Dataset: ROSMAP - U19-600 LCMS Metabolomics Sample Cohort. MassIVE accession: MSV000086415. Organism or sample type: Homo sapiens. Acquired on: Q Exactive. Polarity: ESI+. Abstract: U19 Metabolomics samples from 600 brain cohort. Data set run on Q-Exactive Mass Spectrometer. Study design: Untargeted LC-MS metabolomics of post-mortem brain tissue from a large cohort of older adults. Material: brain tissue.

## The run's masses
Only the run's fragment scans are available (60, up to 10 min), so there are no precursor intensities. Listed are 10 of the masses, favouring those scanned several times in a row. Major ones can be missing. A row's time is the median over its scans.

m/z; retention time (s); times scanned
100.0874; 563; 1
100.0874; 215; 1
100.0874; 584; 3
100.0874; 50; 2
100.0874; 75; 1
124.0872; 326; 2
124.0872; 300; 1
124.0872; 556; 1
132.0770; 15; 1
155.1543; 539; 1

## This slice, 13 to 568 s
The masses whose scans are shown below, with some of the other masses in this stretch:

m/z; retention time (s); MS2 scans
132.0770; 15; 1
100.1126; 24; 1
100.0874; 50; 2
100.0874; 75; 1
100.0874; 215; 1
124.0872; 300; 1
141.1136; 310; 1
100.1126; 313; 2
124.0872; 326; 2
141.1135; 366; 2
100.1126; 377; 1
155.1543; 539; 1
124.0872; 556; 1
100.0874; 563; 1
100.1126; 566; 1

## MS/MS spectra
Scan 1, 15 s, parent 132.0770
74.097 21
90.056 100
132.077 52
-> Ion C4H10N3O2+, likely [M+H]+ of C4H9N3O2; structure open. (p = 0.98). Class: Carboxylic acids and derivatives.
Structure candidates for C4H9N3O2 [M+H]+, most likely first:
  Creatine, CN(CC(=O)O)C(=N)N: 0.41
  2-carbamimidamidopropanoic acid, CC(NC(=N)N)C(=O)O: 0.06
  none of these: 0.53
Assigned peaks:
  m/z 90.056 C3H8NO2+
  m/z 132.077 C4H10N3O2+ precursor

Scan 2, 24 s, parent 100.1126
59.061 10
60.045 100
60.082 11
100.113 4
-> Ion C6H14N+, likely [M+H]+ of C6H13N; structure open. Some main peaks are unassigned, so the spectrum may be mixed.

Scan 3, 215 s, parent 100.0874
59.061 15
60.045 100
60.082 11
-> Fragments with one fitting formula: 59.061 C2H7N2+.

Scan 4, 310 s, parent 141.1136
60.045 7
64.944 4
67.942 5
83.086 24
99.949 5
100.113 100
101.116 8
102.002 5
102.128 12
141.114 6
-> Ion formula probably C6H13N4+. Another ion of the same compound would help confirm this. Some main peaks are unassigned, so the spectrum may be mixed.

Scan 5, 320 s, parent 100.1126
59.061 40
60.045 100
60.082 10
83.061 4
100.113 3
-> Ion C6H14N+, likely [M+H]+ of C6H13N; structure open. Some main peaks are unassigned, so the spectrum may be mixed.

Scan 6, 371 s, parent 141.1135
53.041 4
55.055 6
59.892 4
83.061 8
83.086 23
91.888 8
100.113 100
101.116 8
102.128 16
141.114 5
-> Fragments with one fitting formula: 102.128 C6H16N+, 100.113 C6H14N+, 83.086 C6H11+, 83.061 C4H7N2+.

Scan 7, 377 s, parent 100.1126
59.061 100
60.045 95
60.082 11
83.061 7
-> Ion C6H14N+, likely [M+H]+ of C6H13N; structure open. Some main peaks are unassigned, so the spectrum may be mixed.

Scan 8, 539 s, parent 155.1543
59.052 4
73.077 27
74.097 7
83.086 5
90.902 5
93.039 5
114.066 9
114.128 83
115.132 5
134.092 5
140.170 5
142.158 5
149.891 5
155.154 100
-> Ion formula probably C9H19N2+. (p = 0.83).
Assigned peaks:
  m/z 73.077 C3H9N2+
  m/z 74.097 C4H12N+
  m/z 83.086 C6H11+
  m/z 114.128 C7H16N+
  m/z 155.154 C9H19N2+ precursor

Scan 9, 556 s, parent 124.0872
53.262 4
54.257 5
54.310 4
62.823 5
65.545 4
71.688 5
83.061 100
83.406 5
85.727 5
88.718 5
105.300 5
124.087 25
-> The ion is C6H10N3+. This scan alone may not settle the call. (p = 0.97).
Assigned peaks:
  m/z 83.061 C4H7N2+
  m/z 124.087 C6H10N3+ precursor

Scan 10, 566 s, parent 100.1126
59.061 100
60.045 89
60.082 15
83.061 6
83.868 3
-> Ion C6H14N+, likely [M+H]+ of C6H13N; structure open. Some main peaks are unassigned, so the spectrum may be mixed.

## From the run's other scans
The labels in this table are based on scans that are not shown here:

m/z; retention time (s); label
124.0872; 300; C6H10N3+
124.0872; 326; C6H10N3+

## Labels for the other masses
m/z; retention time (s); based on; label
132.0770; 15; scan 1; probably C4H9N3O2 [M+H]+
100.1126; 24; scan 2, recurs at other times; probably C6H13N [M+H]+ (the spectrum may be mixed) (perhaps background, or a peak's tail)
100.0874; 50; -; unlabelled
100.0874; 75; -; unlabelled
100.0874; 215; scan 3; unlabelled
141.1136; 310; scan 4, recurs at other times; tentatively C6H13N4+ (the spectrum may be mixed) (perhaps background, or a peak's tail)
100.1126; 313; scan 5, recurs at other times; probably C6H13N [M+H]+ (the spectrum may be mixed) (perhaps background, or a peak's tail)
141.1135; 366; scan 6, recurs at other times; unlabelled (perhaps background, or a peak's tail)
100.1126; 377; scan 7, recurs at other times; probably C6H13N [M+H]+ (the spectrum may be mixed) (perhaps background, or a peak's tail)
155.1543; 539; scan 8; tentatively C9H19N2+
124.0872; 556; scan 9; probably C6H10N3+
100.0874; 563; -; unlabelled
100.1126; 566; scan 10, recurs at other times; probably C6H13N [M+H]+ (the spectrum may be mixed) (perhaps background, or a peak's tail)